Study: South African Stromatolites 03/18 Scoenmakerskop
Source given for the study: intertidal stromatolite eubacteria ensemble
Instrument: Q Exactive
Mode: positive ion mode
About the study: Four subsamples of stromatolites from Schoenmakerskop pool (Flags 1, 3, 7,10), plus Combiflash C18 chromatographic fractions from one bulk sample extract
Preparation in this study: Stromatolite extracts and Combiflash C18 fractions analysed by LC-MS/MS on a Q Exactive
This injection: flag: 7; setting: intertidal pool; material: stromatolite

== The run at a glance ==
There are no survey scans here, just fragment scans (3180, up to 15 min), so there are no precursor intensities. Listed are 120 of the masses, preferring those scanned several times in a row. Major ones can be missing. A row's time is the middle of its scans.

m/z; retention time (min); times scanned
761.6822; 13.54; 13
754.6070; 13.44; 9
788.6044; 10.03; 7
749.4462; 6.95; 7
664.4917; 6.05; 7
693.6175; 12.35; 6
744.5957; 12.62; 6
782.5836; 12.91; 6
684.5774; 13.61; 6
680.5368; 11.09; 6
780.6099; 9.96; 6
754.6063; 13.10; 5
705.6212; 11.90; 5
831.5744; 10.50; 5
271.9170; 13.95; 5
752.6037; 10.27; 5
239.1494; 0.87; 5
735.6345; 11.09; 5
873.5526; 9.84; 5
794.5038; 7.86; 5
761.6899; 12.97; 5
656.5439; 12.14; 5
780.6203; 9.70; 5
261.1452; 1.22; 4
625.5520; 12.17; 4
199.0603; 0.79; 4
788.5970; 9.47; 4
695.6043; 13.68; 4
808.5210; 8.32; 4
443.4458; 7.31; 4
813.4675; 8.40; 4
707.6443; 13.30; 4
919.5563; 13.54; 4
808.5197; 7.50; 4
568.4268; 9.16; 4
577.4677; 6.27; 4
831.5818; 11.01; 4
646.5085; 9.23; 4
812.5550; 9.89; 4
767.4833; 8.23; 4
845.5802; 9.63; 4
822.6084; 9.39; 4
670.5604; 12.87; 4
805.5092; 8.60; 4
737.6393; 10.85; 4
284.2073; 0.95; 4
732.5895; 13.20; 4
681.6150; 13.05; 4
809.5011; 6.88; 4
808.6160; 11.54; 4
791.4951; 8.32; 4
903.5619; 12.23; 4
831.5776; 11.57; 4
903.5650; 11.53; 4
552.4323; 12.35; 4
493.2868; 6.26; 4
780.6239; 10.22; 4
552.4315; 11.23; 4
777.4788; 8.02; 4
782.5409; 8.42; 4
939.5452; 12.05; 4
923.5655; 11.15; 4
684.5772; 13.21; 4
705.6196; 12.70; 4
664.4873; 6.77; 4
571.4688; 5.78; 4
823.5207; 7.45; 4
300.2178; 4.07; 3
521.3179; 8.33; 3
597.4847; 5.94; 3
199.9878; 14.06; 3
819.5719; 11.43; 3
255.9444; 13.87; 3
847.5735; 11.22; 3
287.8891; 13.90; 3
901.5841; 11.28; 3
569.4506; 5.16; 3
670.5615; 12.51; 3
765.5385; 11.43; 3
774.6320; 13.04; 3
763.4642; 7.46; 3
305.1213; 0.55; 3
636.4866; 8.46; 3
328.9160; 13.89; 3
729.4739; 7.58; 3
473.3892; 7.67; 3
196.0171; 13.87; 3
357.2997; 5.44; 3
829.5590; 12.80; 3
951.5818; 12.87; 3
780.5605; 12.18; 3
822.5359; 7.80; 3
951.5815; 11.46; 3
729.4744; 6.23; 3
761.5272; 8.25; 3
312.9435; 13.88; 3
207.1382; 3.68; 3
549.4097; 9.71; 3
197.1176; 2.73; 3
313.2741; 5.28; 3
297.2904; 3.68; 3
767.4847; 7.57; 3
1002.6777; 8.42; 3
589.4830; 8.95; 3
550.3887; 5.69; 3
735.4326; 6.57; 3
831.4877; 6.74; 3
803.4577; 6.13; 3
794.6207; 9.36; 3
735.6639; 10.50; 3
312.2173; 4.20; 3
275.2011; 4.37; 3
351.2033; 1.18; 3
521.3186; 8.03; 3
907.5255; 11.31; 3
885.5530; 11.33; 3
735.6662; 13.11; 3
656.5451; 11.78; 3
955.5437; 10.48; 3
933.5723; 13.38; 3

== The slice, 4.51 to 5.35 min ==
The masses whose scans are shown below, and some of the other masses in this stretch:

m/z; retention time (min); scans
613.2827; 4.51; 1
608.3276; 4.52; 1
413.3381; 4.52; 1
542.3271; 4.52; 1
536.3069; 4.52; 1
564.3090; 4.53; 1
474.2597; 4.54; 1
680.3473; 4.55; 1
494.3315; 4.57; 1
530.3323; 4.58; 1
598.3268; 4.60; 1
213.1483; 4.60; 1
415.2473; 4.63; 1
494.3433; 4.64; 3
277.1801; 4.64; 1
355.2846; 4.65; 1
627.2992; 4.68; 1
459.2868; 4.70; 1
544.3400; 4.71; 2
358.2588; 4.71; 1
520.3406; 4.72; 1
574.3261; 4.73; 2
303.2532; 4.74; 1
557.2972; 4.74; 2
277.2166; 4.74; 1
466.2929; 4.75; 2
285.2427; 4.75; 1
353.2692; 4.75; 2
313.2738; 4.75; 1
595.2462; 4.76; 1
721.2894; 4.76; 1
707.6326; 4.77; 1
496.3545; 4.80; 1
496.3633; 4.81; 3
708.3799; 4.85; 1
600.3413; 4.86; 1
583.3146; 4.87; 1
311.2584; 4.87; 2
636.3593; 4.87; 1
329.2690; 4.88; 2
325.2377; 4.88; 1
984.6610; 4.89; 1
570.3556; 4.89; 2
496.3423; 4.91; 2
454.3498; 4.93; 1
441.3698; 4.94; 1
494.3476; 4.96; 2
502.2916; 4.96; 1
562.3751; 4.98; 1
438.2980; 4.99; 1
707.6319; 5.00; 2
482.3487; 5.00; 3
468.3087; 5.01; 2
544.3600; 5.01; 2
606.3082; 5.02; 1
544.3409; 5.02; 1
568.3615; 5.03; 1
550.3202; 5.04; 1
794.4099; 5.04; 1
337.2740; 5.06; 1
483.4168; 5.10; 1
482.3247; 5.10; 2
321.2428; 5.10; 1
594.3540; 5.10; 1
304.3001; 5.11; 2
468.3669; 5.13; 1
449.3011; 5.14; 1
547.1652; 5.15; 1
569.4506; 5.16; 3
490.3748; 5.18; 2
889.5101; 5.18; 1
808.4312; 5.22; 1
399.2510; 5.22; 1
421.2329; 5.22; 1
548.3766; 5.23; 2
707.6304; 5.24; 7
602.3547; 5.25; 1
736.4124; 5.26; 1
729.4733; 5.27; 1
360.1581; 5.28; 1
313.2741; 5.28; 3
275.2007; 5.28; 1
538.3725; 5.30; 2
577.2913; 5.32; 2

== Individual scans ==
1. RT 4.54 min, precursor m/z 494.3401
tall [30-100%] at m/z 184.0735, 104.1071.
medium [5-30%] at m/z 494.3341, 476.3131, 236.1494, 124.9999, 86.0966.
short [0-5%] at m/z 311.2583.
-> Ranked ion formulas (unconfirmed): C28H49NO4P+ 0.72. The first would be C28H48NO4P as [M+H]+. Under C28H49NO4P+: assigned ions: 184.0735 C5H15NO4P+, 124.9999 C2H6O4P+, 104.1071 C5H14NO+, 86.0966 C5H12N+. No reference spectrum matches.

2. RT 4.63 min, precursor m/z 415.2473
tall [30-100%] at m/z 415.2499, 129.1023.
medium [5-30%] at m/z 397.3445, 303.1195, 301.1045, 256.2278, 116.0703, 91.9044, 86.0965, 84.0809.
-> Low-mass fragments fit 129.1023 C6H13N2O+, 116.0703 C5H10NO2+, 86.0965 C5H12N+, 84.0809 C5H10N+. Often a marker: 86.0965 (leucine or isoleucine immonium), 84.0809 (lysine or pipecolate immonium); isomers are possible. Formula: undetermined. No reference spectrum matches.

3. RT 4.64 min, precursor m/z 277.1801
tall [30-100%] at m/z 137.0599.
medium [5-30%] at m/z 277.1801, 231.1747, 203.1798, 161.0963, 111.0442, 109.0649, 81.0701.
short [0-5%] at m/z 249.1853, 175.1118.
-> Ion formula C17H25O3+; adduct and structure open.
Fragment ions:
81.0701 C6H9+
109.0649 C7H9O+
111.0442 C6H7O2+
137.0599 C8H9O2+
161.0963 C11H13O+
175.1118 C12H15O+
203.1798 C15H23+ (C2H2O3 lost)
231.1747 C16H23O+ (CH2O2 lost)
249.1853 C16H25O2+ (CO lost)
277.1801 C17H25O3+ (precursor)

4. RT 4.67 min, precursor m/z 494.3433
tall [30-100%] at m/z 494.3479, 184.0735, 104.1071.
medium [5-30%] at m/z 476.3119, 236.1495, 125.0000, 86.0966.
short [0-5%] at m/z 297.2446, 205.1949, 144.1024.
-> Low-mass fragments fit 104.1071 C5H14NO+, 86.0966 C5H12N+. Often a marker: 104.1071 (choline); isomers are possible. Formula: undetermined. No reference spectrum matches.

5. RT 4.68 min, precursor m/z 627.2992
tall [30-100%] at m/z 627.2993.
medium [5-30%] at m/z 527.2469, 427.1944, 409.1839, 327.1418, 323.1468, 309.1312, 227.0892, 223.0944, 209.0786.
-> Likely formula C29H48O13 ([M+Na]+, ion C29H48NaO13+).
Fragment ions:
209.0786 C9H14NaO4+
223.0944 C10H16NaO4+
227.0892 C9H16NaO5+
309.1312 C14H22NaO6+
323.1468 C15H24NaO6+
327.1418 C14H24NaO7+
409.1839 C19H30NaO8+
427.1944 C19H32NaO9+
627.2993 C29H48NaO13+ (precursor)

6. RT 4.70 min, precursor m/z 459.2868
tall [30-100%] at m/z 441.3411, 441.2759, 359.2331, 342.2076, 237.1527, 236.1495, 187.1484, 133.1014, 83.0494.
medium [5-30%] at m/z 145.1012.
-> Best ion formula, uncertain: C26H39N2O5+.
Fragment ions:
83.0494 C5H7O+
133.1014 C10H13+
145.1012 C11H13+
187.1484 C14H19+
236.1495 C10H22NO5+
237.1527 C17H19N+•
342.2076 C21H28NO3+
359.2331 C21H31N2O3+
441.2759 C26H37N2O4+ (H2O lost)

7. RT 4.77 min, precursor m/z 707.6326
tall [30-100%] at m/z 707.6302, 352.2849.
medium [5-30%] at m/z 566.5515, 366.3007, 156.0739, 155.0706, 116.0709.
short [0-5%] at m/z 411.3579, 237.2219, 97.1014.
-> Low-mass fragments fit 155.0706 C8H11O3+, 116.0709 C5H10NO2+, 97.1014 C7H13+. Ranked ion formulas (unconfirmed): C43H83N2O5+ 0.19. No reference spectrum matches.

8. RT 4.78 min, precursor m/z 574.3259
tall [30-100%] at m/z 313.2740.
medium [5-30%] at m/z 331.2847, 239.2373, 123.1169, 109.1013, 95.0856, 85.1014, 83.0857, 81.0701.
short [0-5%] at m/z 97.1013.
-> A weak lead: SQMG 16:0, C25H48O11S, [M+NH4]+.
Fragment ions:
81.0701 C6H9+
83.0857 C6H11+
85.1014 C6H13+
95.0856 C7H11+
97.1013 C7H13+
109.1013 C8H13+
123.1169 C9H15+
239.2373 C16H31O+
313.2740 C19H37O3+
331.2847 C19H39O4+

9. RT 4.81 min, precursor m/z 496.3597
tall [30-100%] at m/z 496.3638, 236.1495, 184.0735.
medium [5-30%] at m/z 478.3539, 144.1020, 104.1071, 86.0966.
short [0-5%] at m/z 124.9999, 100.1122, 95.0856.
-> Low-mass fragments fit 144.1020 C7H14NO2+, 104.1071 C5H14NO+, 86.0966 C5H12N+. Often a marker: 104.1071 (choline); isomers are possible. Formula: undetermined. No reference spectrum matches.

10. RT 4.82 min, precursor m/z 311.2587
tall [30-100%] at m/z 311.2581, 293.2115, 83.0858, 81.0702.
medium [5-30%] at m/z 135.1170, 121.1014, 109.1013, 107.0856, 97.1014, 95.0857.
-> A weak lead: MG 16:1, C19H36O4, [M+H-H2O]+.
Fragment ions:
81.0702 C6H9+
83.0858 C6H11+
95.0857 C7H11+
97.1014 C7H13+
107.0856 C8H11+
109.1013 C8H13+
121.1014 C9H13+
135.1170 C10H15+
311.2581 C19H35O3+ (precursor)

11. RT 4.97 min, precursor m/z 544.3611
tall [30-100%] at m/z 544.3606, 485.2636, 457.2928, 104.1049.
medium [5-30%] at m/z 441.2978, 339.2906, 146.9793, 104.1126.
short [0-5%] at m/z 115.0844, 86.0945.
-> Best ion formula, uncertain: C32H50NO6+. Another ion of the same compound would help confirm this.

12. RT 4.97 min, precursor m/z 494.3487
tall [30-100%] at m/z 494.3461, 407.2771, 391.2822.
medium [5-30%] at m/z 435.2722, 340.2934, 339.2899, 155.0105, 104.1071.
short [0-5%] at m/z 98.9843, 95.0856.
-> Best ion formula, uncertain: C28H48NO6+. The call may need more than this one scan.

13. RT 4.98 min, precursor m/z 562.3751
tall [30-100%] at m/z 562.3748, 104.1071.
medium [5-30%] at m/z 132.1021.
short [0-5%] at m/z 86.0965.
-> [M+H]+ of C32H51NO7; probably LDGCC 22:6, CCC=CCC=CCC=CCC=CCC=CCC=CCCC(=O)OCC(O)COC(OCC[N+](C)(C)C)C(=O)[O-] or a near isomer.
Fragment ions:
86.0965 C5H12N+
104.1071 C5H14NO+
132.1021 C6H14NO2+
562.3748 C32H52NO7+ (precursor)
Possible structures for C32H51NO7 [M+H]+ (probability):
LDGCC 22:6, CCC=CCC=CCC=CCC=CCC=CCC=CCCC(=O)OCC(O)COC(OCC[N+](C)(C)C)C(=O)[O-] (33%)
CCC=CCC=CCC=CCC=CCC=CCC=CCCC(=O)OC(CO)COC(OCC[N+](C)(C)C)C(=O)[O-] (in silico) (3%)
something else (64%)

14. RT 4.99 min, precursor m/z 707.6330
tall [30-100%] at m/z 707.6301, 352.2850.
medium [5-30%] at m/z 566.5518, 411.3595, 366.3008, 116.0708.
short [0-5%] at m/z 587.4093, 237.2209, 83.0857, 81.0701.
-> Low-mass fragments fit 116.0708 C5H10NO2+, 83.0857 C6H11+, 81.0701 C6H9+. Formula: undetermined. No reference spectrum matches.

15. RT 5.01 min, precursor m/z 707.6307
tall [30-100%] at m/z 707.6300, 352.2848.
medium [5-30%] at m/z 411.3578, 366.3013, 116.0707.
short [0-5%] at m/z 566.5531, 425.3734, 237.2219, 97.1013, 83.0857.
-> Low-mass fragments fit 116.0707 C5H10NO2+, 97.1013 C7H13+, 83.0857 C6H11+. Ranked ion formulas (unconfirmed): C43H83N2O5+ 0.41. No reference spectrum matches.

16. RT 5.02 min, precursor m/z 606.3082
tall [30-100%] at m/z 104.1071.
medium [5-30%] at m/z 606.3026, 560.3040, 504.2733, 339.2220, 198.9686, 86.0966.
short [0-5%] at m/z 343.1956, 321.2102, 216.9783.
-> Low-mass fragments fit 104.1071 C5H14NO+, 86.0966 C5H12N+. Often a marker: 104.1071 (choline); isomers are possible. Formula: undetermined. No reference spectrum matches.

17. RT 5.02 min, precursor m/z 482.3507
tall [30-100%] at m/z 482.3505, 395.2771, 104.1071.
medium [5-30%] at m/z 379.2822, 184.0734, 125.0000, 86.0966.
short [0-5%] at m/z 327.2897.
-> Low-mass fragments fit 104.1071 C5H14NO+, 86.0966 C5H12N+. Often a marker: 104.1071 (choline); isomers are possible. Formula: undetermined. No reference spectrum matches.

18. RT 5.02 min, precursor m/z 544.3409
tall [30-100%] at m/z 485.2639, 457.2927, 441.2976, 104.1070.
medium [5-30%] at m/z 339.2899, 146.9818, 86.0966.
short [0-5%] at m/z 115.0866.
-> Ion formula C26H52NNaO7P+; adduct and structure open. Another ion of the same compound would help confirm this.
Fragment ions:
86.0966 C5H12N+
104.1070 C5H14NO+
146.9818 C2H5NaO4P+
339.2899 C21H39O3+
485.2639 C23H43NaO7P+ (C3H9N lost)

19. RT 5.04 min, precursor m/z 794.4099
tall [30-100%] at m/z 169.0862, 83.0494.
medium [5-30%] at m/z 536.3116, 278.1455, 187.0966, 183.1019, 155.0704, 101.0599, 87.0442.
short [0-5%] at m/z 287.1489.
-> Low-mass fragments fit 155.0704 C8H11O3+, 101.0599 C5H9O2+, 87.0442 C4H7O2+, 83.0494 C5H7O+. Formula: undetermined. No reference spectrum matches.

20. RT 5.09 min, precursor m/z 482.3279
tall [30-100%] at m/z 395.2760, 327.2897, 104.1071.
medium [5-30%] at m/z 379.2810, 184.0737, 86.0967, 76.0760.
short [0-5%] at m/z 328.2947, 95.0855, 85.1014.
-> Likely formula C23H48NO7P ([M+H]+, ion C23H49NO7P+).
Fragment ions:
76.0760 C3H10NO+
85.1014 C6H13+
86.0967 C5H12N+
95.0855 C7H11+
104.1071 C5H14NO+
184.0737 C5H15NO4P+
327.2897 C20H39O3+
Possible structures for C23H48NO7P [M+H]+ (probability):
CCCCCCCCCCCCCCCCC(=O)OCC(O)COP(=O)(O)OCCNC (in silico) (17%)
something else (83%)

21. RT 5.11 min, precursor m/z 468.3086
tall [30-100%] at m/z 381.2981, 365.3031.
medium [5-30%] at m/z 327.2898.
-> Best ion formula, uncertain: C22H47NO7P+.

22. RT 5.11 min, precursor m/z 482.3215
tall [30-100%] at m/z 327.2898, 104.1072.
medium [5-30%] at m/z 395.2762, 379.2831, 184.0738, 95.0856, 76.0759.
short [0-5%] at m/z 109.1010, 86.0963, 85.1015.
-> Likely formula C23H48NO7P ([M+H]+, ion C23H49NO7P+).
Fragment ions:
76.0759 C3H10NO+
86.0963 C5H12N+
95.0856 C7H11+
104.1072 C5H14NO+
109.1010 C8H13+
184.0738 C5H15NO4P+
327.2898 C20H39O3+
379.2831 C23H39O4+
Possible structures for C23H48NO7P [M+H]+ (probability):
CCCCCCCCCCCCCCCCC(=O)OCC(O)COP(=O)(O)OCCNC (in silico) (17%)
something else (83%)

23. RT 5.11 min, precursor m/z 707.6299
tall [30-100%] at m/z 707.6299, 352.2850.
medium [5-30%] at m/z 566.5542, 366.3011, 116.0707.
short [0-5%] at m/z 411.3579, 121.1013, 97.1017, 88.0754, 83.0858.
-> Low-mass fragments fit 121.1013 C9H13+, 116.0707 C5H10NO2+, 97.1017 C7H13+, 88.0754 C4H10NO+, 83.0858 C6H11+. Ranked ion formulas (unconfirmed): C43H83N2O5+ 0.36. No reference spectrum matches.

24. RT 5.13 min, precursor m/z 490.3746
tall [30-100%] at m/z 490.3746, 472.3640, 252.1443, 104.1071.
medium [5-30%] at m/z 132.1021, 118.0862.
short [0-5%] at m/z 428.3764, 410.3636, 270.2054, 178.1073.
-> [M+H]+ of C26H51NO7; probably LDGCC 16:0, CCCCCCCCCCCCCCCC(=O)OCC(O)COC(OCC[N+](C)(C)C)C(=O)[O-] or a near isomer.
Fragment ions:
104.1071 C5H14NO+
118.0862 C5H12NO2+
132.1021 C6H14NO2+
178.1073 C7H16NO4+
252.1443 C10H22NO6+
472.3640 C26H50NO6+ (H2O lost)
490.3746 C26H52NO7+ (precursor)
Possible structures for C26H51NO7 [M+H]+ (probability):
LDGCC 16:0, CCCCCCCCCCCCCCCC(=O)OCC(O)COC(OCC[N+](C)(C)C)C(=O)[O-] (18%)
something else (82%)

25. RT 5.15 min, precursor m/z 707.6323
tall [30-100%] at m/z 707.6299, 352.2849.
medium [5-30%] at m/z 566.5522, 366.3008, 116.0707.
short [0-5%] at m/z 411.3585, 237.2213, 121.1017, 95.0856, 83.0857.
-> Low-mass fragments fit 121.1017 C9H13+, 116.0707 C5H10NO2+, 95.0856 C7H11+, 83.0857 C6H11+. Ranked ion formulas (unconfirmed): C43H83N2O5+ 0.25. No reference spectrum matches.

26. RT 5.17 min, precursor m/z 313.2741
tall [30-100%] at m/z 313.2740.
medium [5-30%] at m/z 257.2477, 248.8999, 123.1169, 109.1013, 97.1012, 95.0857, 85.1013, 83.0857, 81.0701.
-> Probably MG 16:0, C19H38O4, as [M+H-H2O]+.
Fragment ions:
81.0701 C6H9+
83.0857 C6H11+
85.1013 C6H13+
95.0857 C7H11+
97.1012 C7H13+
109.1013 C8H13+
123.1169 C9H15+
257.2477 C16H33O2+ (C3H4O lost)
313.2740 C19H37O3+ (precursor)

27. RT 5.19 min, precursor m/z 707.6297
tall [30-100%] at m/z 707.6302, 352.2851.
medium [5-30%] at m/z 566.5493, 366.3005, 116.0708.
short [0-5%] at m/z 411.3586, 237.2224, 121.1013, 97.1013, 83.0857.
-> Low-mass fragments fit 121.1013 C9H13+, 116.0708 C5H10NO2+, 97.1013 C7H13+, 83.0857 C6H11+. Ranked ion formulas (unconfirmed): C43H83N2O5+ 0.38. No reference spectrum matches.

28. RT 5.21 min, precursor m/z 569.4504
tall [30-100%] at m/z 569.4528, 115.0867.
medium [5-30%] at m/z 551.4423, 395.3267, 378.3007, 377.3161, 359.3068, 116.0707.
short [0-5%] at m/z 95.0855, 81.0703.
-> Likely formula C32H60N2O6 ([M+H]+, ion C32H61N2O6+).
Fragment ions:
115.0867 C5H11N2O+
116.0707 C5H10NO2+
377.3161 C23H41N2O2+
378.3007 C23H40NO3+
395.3267 C23H43N2O3+
551.4423 C32H59N2O5+ (H2O lost)
569.4528 C32H61N2O6+ (precursor)

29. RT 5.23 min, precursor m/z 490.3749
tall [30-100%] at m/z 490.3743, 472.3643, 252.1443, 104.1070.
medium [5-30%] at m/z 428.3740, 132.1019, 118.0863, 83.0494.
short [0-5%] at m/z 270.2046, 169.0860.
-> [M+H]+ of C26H51NO7; probably LDGCC 16:0, CCCCCCCCCCCCCCCC(=O)OCC(O)COC(OCC[N+](C)(C)C)C(=O)[O-] or a near isomer.
Fragment ions:
83.0494 C5H7O+
104.1070 C5H14NO+
118.0863 C5H12NO2+
132.1019 C6H14NO2+
169.0860 C9H13O3+
252.1443 C10H22NO6+
428.3740 C25H50NO4+ (CH2O3 lost)
472.3643 C26H50NO6+ (H2O lost)
490.3743 C26H52NO7+ (precursor)
Possible structures for C26H51NO7 [M+H]+ (probability):
LDGCC 16:0, CCCCCCCCCCCCCCCC(=O)OCC(O)COC(OCC[N+](C)(C)C)C(=O)[O-] (18%)
something else (82%)

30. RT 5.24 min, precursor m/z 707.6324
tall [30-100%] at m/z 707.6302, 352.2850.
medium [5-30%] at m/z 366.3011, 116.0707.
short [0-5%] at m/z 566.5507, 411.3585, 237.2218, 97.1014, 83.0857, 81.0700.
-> Low-mass fragments fit 116.0707 C5H10NO2+, 97.1014 C7H13+, 83.0857 C6H11+, 81.0700 C6H9+. Ranked ion formulas (unconfirmed): C43H83N2O5+ 0.23. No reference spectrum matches.

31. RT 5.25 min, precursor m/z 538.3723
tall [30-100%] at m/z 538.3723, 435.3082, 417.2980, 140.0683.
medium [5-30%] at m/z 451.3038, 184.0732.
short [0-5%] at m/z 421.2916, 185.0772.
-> [M+Na]+ of C28H53NO7; a weak lead is LDGCC 18:1, CCCCCCCCC=CCCCCCCCC(=O)OCC(O)COC(OCC[N+](C)(C)C)C(=O)[O-] or something close to it. Another ion of the same compound would help confirm this.
Fragment ions:
140.0683 C5H11NNaO2+
417.2980 C24H42NaO4+
435.3082 C24H44NaO5+
538.3723 C28H53NNaO7+ (precursor)

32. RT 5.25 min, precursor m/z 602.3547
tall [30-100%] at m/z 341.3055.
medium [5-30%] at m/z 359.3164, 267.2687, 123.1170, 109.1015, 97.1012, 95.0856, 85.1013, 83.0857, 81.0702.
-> A weak lead: SQMG 18:0, C27H52O11S, [M+NH4]+.
Fragment ions:
81.0702 C6H9+
83.0857 C6H11+
85.1013 C6H13+
95.0856 C7H11+
97.1012 C7H13+
109.1015 C8H13+
123.1170 C9H15+
267.2687 C18H35O+
341.3055 C21H41O3+
359.3164 C21H43O4+

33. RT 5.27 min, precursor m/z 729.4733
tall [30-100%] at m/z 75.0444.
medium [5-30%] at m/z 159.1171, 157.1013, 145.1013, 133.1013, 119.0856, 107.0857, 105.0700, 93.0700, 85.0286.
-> Best ion formula, uncertain: C46H65O7+.
Fragment ions:
75.0444 C3H7O2+
85.0286 C4H5O2+
93.0700 C7H9+
105.0700 C8H9+
107.0857 C8H11+
119.0856 C9H11+
133.1013 C10H13+
145.1013 C11H13+
157.1013 C12H13+
159.1171 C12H15+

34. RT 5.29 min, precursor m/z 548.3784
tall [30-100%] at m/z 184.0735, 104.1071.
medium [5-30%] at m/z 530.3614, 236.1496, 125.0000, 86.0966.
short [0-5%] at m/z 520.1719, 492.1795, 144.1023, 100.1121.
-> Low-mass fragments fit 104.1071 C5H14NO+, 86.0966 C5H12N+. Often a marker: 104.1071 (choline); isomers are possible. Formula: undetermined. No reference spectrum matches.

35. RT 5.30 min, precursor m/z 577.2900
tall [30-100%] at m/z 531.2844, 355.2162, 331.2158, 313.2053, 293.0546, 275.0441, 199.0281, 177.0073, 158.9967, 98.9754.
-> Mass differences fit CH2O2 to 531.2844. Ranked ion formulas (unconfirmed): C24H51O11P2+ 0.10. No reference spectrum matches.

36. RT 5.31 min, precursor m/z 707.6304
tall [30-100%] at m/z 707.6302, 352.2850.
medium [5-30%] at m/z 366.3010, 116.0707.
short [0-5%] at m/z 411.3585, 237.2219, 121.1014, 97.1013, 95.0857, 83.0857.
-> Low-mass fragments fit 121.1014 C9H13+, 116.0707 C5H10NO2+, 97.1013 C7H13+, 95.0857 C7H11+, 83.0857 C6H11+. Ranked ion formulas (unconfirmed): C43H83N2O5+ 0.42. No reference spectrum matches.

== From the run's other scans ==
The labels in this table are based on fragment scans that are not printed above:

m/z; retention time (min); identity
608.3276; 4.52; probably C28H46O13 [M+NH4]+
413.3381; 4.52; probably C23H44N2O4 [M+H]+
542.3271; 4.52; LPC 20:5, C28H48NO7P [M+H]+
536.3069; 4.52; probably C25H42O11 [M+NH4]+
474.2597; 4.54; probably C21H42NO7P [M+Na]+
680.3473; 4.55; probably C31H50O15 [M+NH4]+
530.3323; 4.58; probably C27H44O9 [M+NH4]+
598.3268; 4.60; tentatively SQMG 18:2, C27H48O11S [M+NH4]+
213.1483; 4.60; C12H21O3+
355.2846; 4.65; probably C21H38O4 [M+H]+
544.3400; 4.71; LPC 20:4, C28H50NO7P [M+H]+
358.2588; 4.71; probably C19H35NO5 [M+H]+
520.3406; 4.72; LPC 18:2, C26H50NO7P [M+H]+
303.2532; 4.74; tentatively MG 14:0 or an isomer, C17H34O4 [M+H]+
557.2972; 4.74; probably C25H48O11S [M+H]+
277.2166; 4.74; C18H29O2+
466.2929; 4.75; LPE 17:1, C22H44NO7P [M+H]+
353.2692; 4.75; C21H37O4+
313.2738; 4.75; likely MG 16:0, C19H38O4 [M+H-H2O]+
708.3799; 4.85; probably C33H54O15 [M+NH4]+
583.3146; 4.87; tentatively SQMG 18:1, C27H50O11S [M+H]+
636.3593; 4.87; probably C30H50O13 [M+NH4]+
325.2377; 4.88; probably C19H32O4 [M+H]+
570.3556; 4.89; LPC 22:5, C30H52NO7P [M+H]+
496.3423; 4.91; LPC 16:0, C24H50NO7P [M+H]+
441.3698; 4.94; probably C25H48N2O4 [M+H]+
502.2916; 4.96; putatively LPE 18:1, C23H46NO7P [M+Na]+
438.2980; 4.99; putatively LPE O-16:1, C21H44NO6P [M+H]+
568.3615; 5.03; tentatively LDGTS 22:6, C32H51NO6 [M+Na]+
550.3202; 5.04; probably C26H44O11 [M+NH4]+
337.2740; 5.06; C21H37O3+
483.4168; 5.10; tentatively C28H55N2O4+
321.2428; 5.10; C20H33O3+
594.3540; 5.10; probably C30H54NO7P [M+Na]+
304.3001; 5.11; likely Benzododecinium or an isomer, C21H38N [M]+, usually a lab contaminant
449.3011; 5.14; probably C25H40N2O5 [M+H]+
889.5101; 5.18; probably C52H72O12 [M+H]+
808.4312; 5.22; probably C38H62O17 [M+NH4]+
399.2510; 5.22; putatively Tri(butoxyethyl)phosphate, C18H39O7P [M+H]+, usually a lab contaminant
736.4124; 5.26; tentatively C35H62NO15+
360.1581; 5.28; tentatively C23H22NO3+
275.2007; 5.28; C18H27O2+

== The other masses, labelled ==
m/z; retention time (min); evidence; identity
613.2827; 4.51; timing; probably [M+Na]+ of the molecule that gives 608.3276 (C28H46O13)
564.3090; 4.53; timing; probably [M+Na]+ of the molecule that gives 542.3271 (LPC 20:5)
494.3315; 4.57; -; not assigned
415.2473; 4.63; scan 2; not assigned
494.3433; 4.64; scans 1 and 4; not assigned
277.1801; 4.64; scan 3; C17H25O3+
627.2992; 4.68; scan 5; probably C29H48O13 [M+Na]+
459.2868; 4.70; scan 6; tentatively C26H39N2O5+
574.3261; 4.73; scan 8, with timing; probably [M+NH4]+ of the molecule that gives 557.2972 (C25H48O11S)
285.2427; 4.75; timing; probably [M+H-H2O]+ of the molecule that gives 303.2532 (tentatively MG 14:0 or an isomer)
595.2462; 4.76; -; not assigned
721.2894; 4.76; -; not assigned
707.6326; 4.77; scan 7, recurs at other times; not assigned (perhaps background, or a peak's tail)
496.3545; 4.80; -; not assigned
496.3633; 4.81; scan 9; not assigned
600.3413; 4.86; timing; probably [M+NH4]+ of the molecule that gives 583.3146 (tentatively SQMG 18:1)
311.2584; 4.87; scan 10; tentatively MG 16:1, C19H36O4 [M+H-H2O]+
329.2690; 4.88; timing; probably [M+H]+ of the molecule that gives 311.2584 (tentatively MG 16:1)
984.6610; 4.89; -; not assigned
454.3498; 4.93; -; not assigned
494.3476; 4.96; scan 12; tentatively C28H48NO6+
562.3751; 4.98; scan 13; likely LDGCC 22:6 or an isomer, C32H51NO7 [M+H]+
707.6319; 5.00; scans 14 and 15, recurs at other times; not assigned (perhaps background, or a peak's tail)
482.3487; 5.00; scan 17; not assigned
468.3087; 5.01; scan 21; tentatively C22H47NO7P+
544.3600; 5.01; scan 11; tentatively C32H50NO6+
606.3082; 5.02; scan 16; not assigned
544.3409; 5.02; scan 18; probably C26H52NNaO7P+
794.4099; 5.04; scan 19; not assigned
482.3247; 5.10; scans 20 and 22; probably C23H48NO7P [M+H]+
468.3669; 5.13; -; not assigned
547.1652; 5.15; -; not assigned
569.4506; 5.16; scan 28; probably C32H60N2O6 [M+H]+
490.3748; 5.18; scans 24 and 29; likely LDGCC 16:0 or an isomer, C26H51NO7 [M+H]+
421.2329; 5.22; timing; probably [M+Na]+ of the molecule that gives 399.2510 (putatively Tri(butoxyethyl)phosphate), usually a lab contaminant
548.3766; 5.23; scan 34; not assigned
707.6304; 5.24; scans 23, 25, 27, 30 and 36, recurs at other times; not assigned (perhaps background, or a peak's tail)
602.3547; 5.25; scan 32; tentatively SQMG 18:0, C27H52O11S [M+NH4]+
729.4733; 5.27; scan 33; tentatively C46H65O7+
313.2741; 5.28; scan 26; likely MG 16:0, C19H38O4 [M+H-H2O]+
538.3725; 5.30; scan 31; tentatively LDGCC 18:1 or an isomer, C28H53NO7 [M+Na]+
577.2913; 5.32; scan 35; not assigned

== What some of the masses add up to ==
- At 4.52 min, 2 masses probably come from one molecule, C28H46O13: 608.3276 [M+NH4]+ and 613.2827 [M+Na]+.
- At 4.52 min, 2 masses probably come from one molecule, LPC 20:5 (C28H48NO7P): 542.3271 [M+H]+ and 564.3090 [M+Na]+.
- At 4.74 min, 2 masses probably come from one molecule, tentatively MG 14:0 or an isomer (C17H34O4): 303.2532 [M+H]+ and 285.2427 [M+H-H2O]+.
- At 4.74 min, 2 masses probably come from one molecule, C25H48O11S: 557.2972 [M+H]+ and 574.3261 [M+NH4]+.
- At 4.87 min, 2 masses probably come from one molecule, tentatively SQMG 18:1 (C27H50O11S): 583.3146 [M+H]+ and 600.3413 [M+NH4]+.
- At 4.87 min, 2 masses probably come from one molecule, tentatively MG 16:1 (C19H36O4): 311.2584 [M+H-H2O]+ and 329.2690 [M+H]+.
- At 5.22 min, 2 masses probably come from one molecule, putatively Tri(butoxyethyl)phosphate (C18H39O7P), usually a lab contaminant: 399.2510 [M+H]+ and 421.2329 [M+Na]+.